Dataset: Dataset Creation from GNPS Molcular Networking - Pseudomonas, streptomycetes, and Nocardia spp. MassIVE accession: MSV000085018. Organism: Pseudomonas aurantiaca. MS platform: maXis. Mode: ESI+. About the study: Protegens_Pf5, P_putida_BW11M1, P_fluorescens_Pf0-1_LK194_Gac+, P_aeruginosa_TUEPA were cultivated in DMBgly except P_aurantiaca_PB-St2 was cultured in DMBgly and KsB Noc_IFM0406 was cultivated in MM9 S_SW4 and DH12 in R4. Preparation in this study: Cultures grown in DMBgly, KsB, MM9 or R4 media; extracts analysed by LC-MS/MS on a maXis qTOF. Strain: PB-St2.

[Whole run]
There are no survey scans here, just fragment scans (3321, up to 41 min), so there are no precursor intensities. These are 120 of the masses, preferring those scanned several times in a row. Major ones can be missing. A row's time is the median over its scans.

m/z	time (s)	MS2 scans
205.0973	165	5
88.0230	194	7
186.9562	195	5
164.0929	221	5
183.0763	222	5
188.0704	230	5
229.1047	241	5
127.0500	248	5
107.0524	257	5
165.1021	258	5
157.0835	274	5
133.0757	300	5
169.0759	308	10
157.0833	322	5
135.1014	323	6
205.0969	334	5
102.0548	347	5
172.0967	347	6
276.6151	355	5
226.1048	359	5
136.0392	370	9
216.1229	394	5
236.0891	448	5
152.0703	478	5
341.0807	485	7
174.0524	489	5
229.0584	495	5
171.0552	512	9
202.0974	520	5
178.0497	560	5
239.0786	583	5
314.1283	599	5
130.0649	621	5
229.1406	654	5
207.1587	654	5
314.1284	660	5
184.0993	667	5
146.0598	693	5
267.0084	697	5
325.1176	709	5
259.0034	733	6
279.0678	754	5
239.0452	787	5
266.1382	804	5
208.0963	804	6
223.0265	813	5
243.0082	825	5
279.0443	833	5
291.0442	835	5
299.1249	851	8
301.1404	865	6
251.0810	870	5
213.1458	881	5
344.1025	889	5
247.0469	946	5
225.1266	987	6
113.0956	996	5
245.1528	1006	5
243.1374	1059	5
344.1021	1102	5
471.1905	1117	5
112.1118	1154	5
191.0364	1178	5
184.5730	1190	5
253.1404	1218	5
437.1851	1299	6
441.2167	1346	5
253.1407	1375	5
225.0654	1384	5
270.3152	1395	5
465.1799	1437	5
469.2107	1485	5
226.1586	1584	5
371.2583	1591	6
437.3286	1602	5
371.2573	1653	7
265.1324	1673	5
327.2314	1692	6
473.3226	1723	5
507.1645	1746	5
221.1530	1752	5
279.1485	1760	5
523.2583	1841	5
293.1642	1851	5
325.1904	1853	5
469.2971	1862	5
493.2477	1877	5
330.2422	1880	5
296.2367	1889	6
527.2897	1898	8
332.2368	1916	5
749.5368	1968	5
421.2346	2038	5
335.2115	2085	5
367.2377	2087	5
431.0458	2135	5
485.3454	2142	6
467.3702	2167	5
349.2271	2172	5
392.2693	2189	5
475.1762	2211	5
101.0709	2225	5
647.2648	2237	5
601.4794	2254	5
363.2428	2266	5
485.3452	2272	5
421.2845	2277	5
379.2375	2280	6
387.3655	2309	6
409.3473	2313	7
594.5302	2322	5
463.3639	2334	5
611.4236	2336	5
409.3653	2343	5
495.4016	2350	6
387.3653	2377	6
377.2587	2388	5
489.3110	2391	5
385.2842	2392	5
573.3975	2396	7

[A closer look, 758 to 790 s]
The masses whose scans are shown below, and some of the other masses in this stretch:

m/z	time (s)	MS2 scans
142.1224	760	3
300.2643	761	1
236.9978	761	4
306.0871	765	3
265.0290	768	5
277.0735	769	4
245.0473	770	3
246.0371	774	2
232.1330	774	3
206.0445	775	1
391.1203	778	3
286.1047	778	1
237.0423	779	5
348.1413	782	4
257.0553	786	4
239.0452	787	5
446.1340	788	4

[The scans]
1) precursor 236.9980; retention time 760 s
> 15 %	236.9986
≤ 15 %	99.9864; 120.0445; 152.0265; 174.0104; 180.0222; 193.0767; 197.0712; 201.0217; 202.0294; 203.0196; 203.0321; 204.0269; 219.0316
Likely formula C11H6Cl2N2 ([M+H]+, ion C11H7Cl2N2+).
Fragment ions:
  m/z 174.0104 C10H5ClN+
  m/z 201.0217 C11H6ClN2+
  m/z 202.0294 C11H7ClN2+•
  m/z 236.9986 precursor

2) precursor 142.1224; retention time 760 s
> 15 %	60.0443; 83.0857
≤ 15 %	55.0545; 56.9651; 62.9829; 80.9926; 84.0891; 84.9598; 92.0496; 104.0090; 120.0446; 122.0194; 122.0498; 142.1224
Likely formula C8H15NO ([M+H]+, ion C8H16NO+).
Chance of each structure for C8H15NO [M+H]+:
  N-Cyclohexylacetamide, CC(=O)NC1CCCCC1 0.26
  not listed 0.74
Fragment ions:
  m/z 55.0545 C4H7+
  m/z 60.0443 C2H6NO+
  m/z 83.0857 C6H11+
  m/z 142.1224 precursor

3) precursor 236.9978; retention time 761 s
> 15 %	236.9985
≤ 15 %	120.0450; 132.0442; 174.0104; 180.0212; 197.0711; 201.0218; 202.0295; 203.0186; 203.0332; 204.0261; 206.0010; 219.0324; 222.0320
Likely formula C11H6Cl2N2 ([M+H]+, ion C11H7Cl2N2+).
Fragment ions:
  m/z 174.0104 C10H5ClN+
  m/z 201.0218 C11H6ClN2+
  m/z 202.0295 C11H7ClN2+•
  m/z 236.9985 precursor

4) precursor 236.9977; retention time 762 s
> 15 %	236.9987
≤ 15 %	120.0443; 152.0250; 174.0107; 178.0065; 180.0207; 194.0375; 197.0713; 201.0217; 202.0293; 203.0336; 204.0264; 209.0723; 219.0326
Likely formula C11H6Cl2N2 ([M+H]+, ion C11H7Cl2N2+).
Fragment ions:
  m/z 174.0107 C10H5ClN+
  m/z 201.0217 C11H6ClN2+
  m/z 202.0293 C11H7ClN2+•
  m/z 236.9987 precursor

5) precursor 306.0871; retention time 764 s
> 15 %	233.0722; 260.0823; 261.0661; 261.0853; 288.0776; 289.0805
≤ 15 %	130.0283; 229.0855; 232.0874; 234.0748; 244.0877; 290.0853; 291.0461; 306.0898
Likely formula C17H11N3O3 ([M+H]+, ion C17H12N3O3+).
Fragment ions:
  m/z 232.0874 C15H10N3+
  m/z 233.0722 C15H9N2O+
  m/z 244.0877 C16H10N3+
  m/z 260.0823 C16H10N3O+
  m/z 261.0661 C16H9N2O2+
  m/z 288.0776 C17H10N3O2+
  m/z 306.0898 precursor

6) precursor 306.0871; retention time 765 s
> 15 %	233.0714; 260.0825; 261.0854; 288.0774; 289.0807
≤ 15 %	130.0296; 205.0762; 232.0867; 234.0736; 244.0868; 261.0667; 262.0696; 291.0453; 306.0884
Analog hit: Indirubin-3'-monoxime | O=Nc1c(-c2c(O)[nH]c3ccccc23)[nH]c2ccccc12 | [M+H]+ | delta +27.9949 | +CO. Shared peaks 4, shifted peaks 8. Formula C17H11N3O3, [M+H]+. The formula is firmer than the structure.
Fragment ions:
  m/z 205.0762 C14H9N2+
  m/z 232.0867 C15H10N3+
  m/z 233.0714 C15H9N2O+
  m/z 260.0825 C16H10N3O+
  m/z 261.0667 C16H9N2O2+
  m/z 288.0774 C17H10N3O2+
  m/z 306.0884 precursor

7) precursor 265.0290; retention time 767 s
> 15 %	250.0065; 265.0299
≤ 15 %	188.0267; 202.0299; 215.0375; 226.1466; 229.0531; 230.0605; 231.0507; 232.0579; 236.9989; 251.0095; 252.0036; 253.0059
Likely formula C13H10Cl2N2 ([M+H]+, ion C13H11Cl2N2+).
Fragment ions:
  m/z 188.0267 C11H7ClN+
  m/z 215.0375 C12H8ClN2+
  m/z 229.0531 C13H10ClN2+
  m/z 230.0605 C13H11ClN2+•
  m/z 236.9989 C11H7Cl2N2+
  m/z 250.0065 C12H8Cl2N2+•
  m/z 265.0299 precursor

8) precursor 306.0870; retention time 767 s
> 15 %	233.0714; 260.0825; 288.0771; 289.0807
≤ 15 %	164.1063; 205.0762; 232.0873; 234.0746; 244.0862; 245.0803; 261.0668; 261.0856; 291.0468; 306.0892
Likely formula C17H11N3O3 ([M+H]+, ion C17H12N3O3+).
Fragment ions:
  m/z 232.0873 C15H10N3+
  m/z 233.0714 C15H9N2O+
  m/z 244.0862 C16H10N3+
  m/z 260.0825 C16H10N3O+
  m/z 261.0668 C16H9N2O2+
  m/z 288.0771 C17H10N3O2+
  m/z 306.0892 precursor

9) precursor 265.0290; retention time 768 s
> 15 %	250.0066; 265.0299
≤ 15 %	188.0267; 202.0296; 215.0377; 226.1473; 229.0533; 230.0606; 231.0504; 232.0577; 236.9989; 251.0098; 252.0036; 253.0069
Likely formula C13H10Cl2N2 ([M+H]+, ion C13H11Cl2N2+).
Fragment ions:
  m/z 188.0267 C11H7ClN+
  m/z 215.0377 C12H8ClN2+
  m/z 229.0533 C13H10ClN2+
  m/z 230.0606 C13H11ClN2+•
  m/z 236.9989 C11H7Cl2N2+
  m/z 250.0066 C12H8Cl2N2+•
  m/z 265.0299 precursor

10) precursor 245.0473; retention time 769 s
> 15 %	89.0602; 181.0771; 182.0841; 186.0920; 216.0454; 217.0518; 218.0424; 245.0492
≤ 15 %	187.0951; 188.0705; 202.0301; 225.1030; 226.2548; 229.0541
Likely formula C13H9ClN2O ([M+H]+, ion C13H10ClN2O+).
Fragment ions:
  m/z 181.0771 C12H9N2+
  m/z 182.0841 C12H10N2+•
  m/z 216.0454 C12H9ClN2+•
  m/z 217.0518 C12H10ClN2+
  m/z 245.0492 precursor

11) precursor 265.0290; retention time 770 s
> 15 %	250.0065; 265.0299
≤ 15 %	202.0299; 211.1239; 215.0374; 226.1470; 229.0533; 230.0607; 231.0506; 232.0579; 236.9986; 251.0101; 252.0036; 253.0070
Likely formula C13H10Cl2N2 ([M+H]+, ion C13H11Cl2N2+).
Fragment ions:
  m/z 202.0299 C11H7ClN2+•
  m/z 215.0374 C12H8ClN2+
  m/z 229.0533 C13H10ClN2+
  m/z 230.0607 C13H11ClN2+•
  m/z 236.9986 C11H7Cl2N2+
  m/z 250.0065 C12H8Cl2N2+•
  m/z 265.0299 precursor

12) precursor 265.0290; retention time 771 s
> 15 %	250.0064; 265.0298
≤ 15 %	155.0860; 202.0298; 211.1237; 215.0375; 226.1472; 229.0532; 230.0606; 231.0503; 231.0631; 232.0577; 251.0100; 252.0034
Likely formula C13H10Cl2N2 ([M+H]+, ion C13H11Cl2N2+).
Fragment ions:
  m/z 155.0860 C12H11+
  m/z 202.0298 C11H7ClN2+•
  m/z 215.0375 C12H8ClN2+
  m/z 229.0532 C13H10ClN2+
  m/z 230.0606 C13H11ClN2+•
  m/z 250.0064 C12H8Cl2N2+•
  m/z 265.0298 precursor

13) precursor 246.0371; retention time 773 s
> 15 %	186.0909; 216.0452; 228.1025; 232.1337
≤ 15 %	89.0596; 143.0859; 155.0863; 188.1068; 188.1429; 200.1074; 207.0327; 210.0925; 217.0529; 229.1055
Low-mass fragments fit 89.0596 C4H9O2+. No confident formula. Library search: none.

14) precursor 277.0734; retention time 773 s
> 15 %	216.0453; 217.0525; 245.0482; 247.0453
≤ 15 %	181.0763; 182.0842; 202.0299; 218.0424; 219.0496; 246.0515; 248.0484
Ion formula probably C14H14ClN2O2+.
Fragment ions:
  m/z 181.0763 C12H9N2+
  m/z 182.0842 C12H10N2+•
  m/z 216.0453 C12H9ClN2+•
  m/z 217.0525 C12H10ClN2+
  m/z 245.0482 C13H10ClN2O+

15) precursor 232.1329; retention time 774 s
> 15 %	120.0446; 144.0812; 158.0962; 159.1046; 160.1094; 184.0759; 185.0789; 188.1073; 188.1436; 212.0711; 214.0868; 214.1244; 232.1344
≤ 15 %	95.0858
Level 4: C14H18NO2+.
Fragment ions:
  m/z 95.0858 C7H11+
  m/z 120.0446 C7H6NO+
  m/z 144.0812 C10H10N+
  m/z 158.0962 C11H12N+
  m/z 159.1046 C11H13N+•
  m/z 184.0759 C12H10NO+
  m/z 188.1073 C12H14NO+
  m/z 188.1436 C13H18N+
  m/z 214.1244 C14H16NO+
  m/z 232.1344 precursor

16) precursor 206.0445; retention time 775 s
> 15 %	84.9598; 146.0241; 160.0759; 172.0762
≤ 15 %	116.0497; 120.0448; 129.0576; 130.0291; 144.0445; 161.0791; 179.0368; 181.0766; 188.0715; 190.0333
Likely formula C10H7NO4 ([M+H]+, ion C10H8NO4+). Much of the strong signal is not assigned to this ion.

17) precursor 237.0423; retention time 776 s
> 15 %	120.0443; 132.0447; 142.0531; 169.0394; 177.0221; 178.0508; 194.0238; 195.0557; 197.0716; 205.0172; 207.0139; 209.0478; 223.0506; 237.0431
Composition C11H10ClN2O2+; not identified further.
Fragment ions:
  m/z 120.0443 C7H6NO+
  m/z 132.0447 C8H6NO+
  m/z 142.0531 C9H6N2+•
  m/z 177.0221 C9H6ClN2+
  m/z 194.0238 C9H7ClN2O+•
  m/z 205.0172 C10H6ClN2O+
  m/z 209.0478 C10H10ClN2O+
  m/z 237.0431 precursor

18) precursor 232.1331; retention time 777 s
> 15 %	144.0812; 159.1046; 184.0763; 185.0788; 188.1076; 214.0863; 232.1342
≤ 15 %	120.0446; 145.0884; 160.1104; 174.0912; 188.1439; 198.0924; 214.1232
Level 4: C14H18NO2+.
Fragment ions:
  m/z 120.0446 C7H6NO+
  m/z 144.0812 C10H10N+
  m/z 159.1046 C11H13N+•
  m/z 174.0912 C11H12NO+
  m/z 184.0763 C12H10NO+
  m/z 188.1076 C12H14NO+
  m/z 188.1439 C13H18N+
  m/z 198.0924 C13H12NO+
  m/z 214.1232 C14H16NO+
  m/z 232.1342 precursor

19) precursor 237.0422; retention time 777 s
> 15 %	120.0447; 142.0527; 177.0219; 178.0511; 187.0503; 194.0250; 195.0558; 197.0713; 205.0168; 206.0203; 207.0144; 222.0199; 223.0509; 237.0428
Composition C11H10ClN2O2+; not identified further.
Fragment ions:
  m/z 120.0447 C7H6NO+
  m/z 142.0527 C9H6N2+•
  m/z 177.0219 C9H6ClN2+
  m/z 187.0503 C10H7N2O2+
  m/z 194.0250 C9H7ClN2O+•
  m/z 205.0168 C10H6ClN2O+
  m/z 222.0199 C10H7ClN2O2+•
  m/z 237.0428 precursor

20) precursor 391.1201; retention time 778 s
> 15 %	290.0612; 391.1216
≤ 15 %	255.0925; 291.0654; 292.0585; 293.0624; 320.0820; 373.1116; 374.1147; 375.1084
Losses from the precursor: H2O to 373.1116. Candidate ion formulas, none certain: C19H21FN2O4P+ 0.52. If right, neutral C19H20FN2O4P, [M+H]+. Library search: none.

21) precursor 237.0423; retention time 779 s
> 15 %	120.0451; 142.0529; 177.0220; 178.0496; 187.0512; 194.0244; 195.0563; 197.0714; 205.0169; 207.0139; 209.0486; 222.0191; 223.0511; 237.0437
Composition C11H10ClN2O2+; not identified further.
Fragment ions:
  m/z 120.0451 C7H6NO+
  m/z 142.0529 C9H6N2+•
  m/z 177.0220 C9H6ClN2+
  m/z 187.0512 C10H7N2O2+
  m/z 194.0244 C9H7ClN2O+•
  m/z 205.0169 C10H6ClN2O+
  m/z 209.0486 C10H10ClN2O+
  m/z 222.0191 C10H7ClN2O2+•
  m/z 237.0437 precursor

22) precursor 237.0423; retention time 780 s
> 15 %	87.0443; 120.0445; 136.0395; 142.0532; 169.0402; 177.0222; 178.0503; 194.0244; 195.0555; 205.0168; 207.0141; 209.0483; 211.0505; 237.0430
Composition C11H10ClN2O2+; not identified further.
Fragment ions:
  m/z 87.0443 C4H7O2+
  m/z 120.0445 C7H6NO+
  m/z 136.0395 C7H6NO2+
  m/z 142.0532 C9H6N2+•
  m/z 177.0222 C9H6ClN2+
  m/z 194.0244 C9H7ClN2O+•
  m/z 205.0168 C10H6ClN2O+
  m/z 209.0483 C10H10ClN2O+
  m/z 237.0430 precursor

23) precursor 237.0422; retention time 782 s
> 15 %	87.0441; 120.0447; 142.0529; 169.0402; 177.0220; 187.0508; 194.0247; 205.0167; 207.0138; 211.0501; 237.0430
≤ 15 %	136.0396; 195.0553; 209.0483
Composition C11H10ClN2O2+; not identified further.
Fragment ions:
  m/z 87.0441 C4H7O2+
  m/z 120.0447 C7H6NO+
  m/z 136.0396 C7H6NO2+
  m/z 142.0529 C9H6N2+•
  m/z 177.0220 C9H6ClN2+
  m/z 187.0508 C10H7N2O2+
  m/z 194.0247 C9H7ClN2O+•
  m/z 205.0167 C10H6ClN2O+
  m/z 209.0483 C10H10ClN2O+
  m/z 237.0430 precursor

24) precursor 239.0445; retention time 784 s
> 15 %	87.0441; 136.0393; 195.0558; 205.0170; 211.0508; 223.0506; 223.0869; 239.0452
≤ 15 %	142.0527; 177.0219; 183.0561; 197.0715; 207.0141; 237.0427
Composition C13H7N2O3+; not identified further. This scan alone may not settle the call.
Chance of each structure for C13H8N2O4 [M+H-H2O]+:
  Phenacein, O=C(O)c1cc(O)cc2nc3c(O)cccc3nc12 0.06
  2,9-dihydroxyphenazine-1-carboxylic acid, O=C(O)c1c(O)ccc2nc3cccc(O)c3nc12 0.05
  not listed 0.89
Fragment ions:
  m/z 183.0561 C11H7N2O+
  m/z 195.0558 C12H7N2O+
  m/z 211.0508 C12H7N2O2+

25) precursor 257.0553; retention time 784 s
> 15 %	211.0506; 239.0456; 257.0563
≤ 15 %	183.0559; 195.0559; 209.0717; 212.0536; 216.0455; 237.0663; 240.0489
Likely formula C13H8N2O4 ([M+H]+, ion C13H9N2O4+). Class: Diazanaphthalenes.
Chance of each structure for C13H8N2O4 [M+H]+:
  Phenacein, O=C(O)c1cc(O)cc2nc3c(O)cccc3nc12 0.08
  O=C(O)c1cccc2nc3c(O)ccc(O)c3nc12 (in silico) 0.07
  2,9-dihydroxyphenazine-1-carboxylic acid, O=C(O)c1c(O)ccc2nc3cccc(O)c3nc12 0.05
  O=C(O)c1cccc2nc3c(O)c(O)ccc3nc12 (in silico) 0.04
  not listed 0.76
Fragment ions:
  m/z 195.0559 C12H7N2O+
  m/z 211.0506 C12H7N2O2+
  m/z 239.0456 C13H7N2O3+
  m/z 257.0563 precursor

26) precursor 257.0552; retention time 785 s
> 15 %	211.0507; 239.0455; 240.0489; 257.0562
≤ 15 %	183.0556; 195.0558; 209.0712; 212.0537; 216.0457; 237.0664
Likely formula C13H8N2O4 ([M+H]+, ion C13H9N2O4+). Class: Diazanaphthalenes.
Chance of each structure for C13H8N2O4 [M+H]+:
  Phenacein, O=C(O)c1cc(O)cc2nc3c(O)cccc3nc12 0.08
  O=C(O)c1cccc2nc3c(O)ccc(O)c3nc12 (in silico) 0.07
  2,9-dihydroxyphenazine-1-carboxylic acid, O=C(O)c1c(O)ccc2nc3cccc(O)c3nc12 0.05
  O=C(O)c1cccc2nc3c(O)c(O)ccc3nc12 (in silico) 0.04
  not listed 0.76
Fragment ions:
  m/z 195.0558 C12H7N2O+
  m/z 211.0507 C12H7N2O2+
  m/z 239.0455 C13H7N2O3+
  m/z 257.0562 precursor

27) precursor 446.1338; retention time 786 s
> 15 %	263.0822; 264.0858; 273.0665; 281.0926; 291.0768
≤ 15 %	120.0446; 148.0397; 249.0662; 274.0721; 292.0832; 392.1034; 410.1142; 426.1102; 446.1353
Likely formula C24H19N3O6 ([M+H]+, ion C24H20N3O6+).
Fragment ions:
  m/z 120.0446 C7H6NO+
  m/z 148.0397 C8H6NO2+
  m/z 249.0662 C15H9N2O2+
  m/z 263.0822 C16H11N2O2+
  m/z 273.0665 C17H9N2O2+
  m/z 281.0926 C16H13N2O3+
  m/z 291.0768 C17H11N2O3+
  m/z 392.1034 C24H14N3O3+
  m/z 410.1142 C24H16N3O4+
  m/z 446.1353 precursor

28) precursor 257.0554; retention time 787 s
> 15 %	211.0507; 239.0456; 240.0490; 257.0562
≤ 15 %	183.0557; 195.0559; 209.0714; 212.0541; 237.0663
Likely formula C13H8N2O4 ([M+H]+, ion C13H9N2O4+). Class: Diazanaphthalenes.
Chance of each structure for C13H8N2O4 [M+H]+:
  Phenacein, O=C(O)c1cc(O)cc2nc3c(O)cccc3nc12 0.08
  O=C(O)c1cccc2nc3c(O)ccc(O)c3nc12 (in silico) 0.07
  2,9-dihydroxyphenazine-1-carboxylic acid, O=C(O)c1c(O)ccc2nc3cccc(O)c3nc12 0.05
  O=C(O)c1cccc2nc3c(O)c(O)ccc3nc12 (in silico) 0.04
  not listed 0.76
Fragment ions:
  m/z 195.0559 C12H7N2O+
  m/z 211.0507 C12H7N2O2+
  m/z 239.0456 C13H7N2O3+
  m/z 257.0562 precursor

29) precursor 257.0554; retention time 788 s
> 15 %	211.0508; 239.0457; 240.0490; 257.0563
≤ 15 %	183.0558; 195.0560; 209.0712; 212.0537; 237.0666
Likely formula C13H8N2O4 ([M+H]+, ion C13H9N2O4+). Class: Diazanaphthalenes.
Chance of each structure for C13H8N2O4 [M+H]+:
  Phenacein, O=C(O)c1cc(O)cc2nc3c(O)cccc3nc12 0.08
  O=C(O)c1cccc2nc3c(O)ccc(O)c3nc12 (in silico) 0.07
  2,9-dihydroxyphenazine-1-carboxylic acid, O=C(O)c1c(O)ccc2nc3cccc(O)c3nc12 0.05
  O=C(O)c1cccc2nc3c(O)c(O)ccc3nc12 (in silico) 0.04
  not listed 0.76
Fragment ions:
  m/z 195.0560 C12H7N2O+
  m/z 211.0508 C12H7N2O2+
  m/z 239.0457 C13H7N2O3+
  m/z 257.0563 precursor

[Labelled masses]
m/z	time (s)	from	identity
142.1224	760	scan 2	probably C8H15NO [M+H]+
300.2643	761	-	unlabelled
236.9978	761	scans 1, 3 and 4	probably C11H6Cl2N2 [M+H]+
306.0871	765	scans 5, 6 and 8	probably C17H11N3O3 [M+H]+
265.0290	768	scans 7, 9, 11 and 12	probably C13H10Cl2N2 [M+H]+
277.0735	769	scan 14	tentatively C14H14ClN2O2+
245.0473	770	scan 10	probably C13H9ClN2O [M+H]+
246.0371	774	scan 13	unlabelled
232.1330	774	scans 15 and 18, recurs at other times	C14H18NO2+ (perhaps background, or a peak's tail)
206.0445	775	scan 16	probably C10H7NO4 [M+H]+ (the spectrum may be mixed)
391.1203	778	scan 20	unlabelled
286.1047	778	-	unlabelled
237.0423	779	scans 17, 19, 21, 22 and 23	C11H10ClN2O2+
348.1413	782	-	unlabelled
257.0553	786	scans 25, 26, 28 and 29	probably C13H8N2O4 [M+H]+
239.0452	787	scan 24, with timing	probably [M+H-H2O]+ of the molecule that gives 257.0553 (C13H8N2O4)
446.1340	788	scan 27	probably C24H19N3O6 [M+H]+

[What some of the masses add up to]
- At 786 s, 2 masses probably come from one molecule, C13H8N2O4: 257.0553 [M+H]+ and 239.0452 [M+H-H2O]+.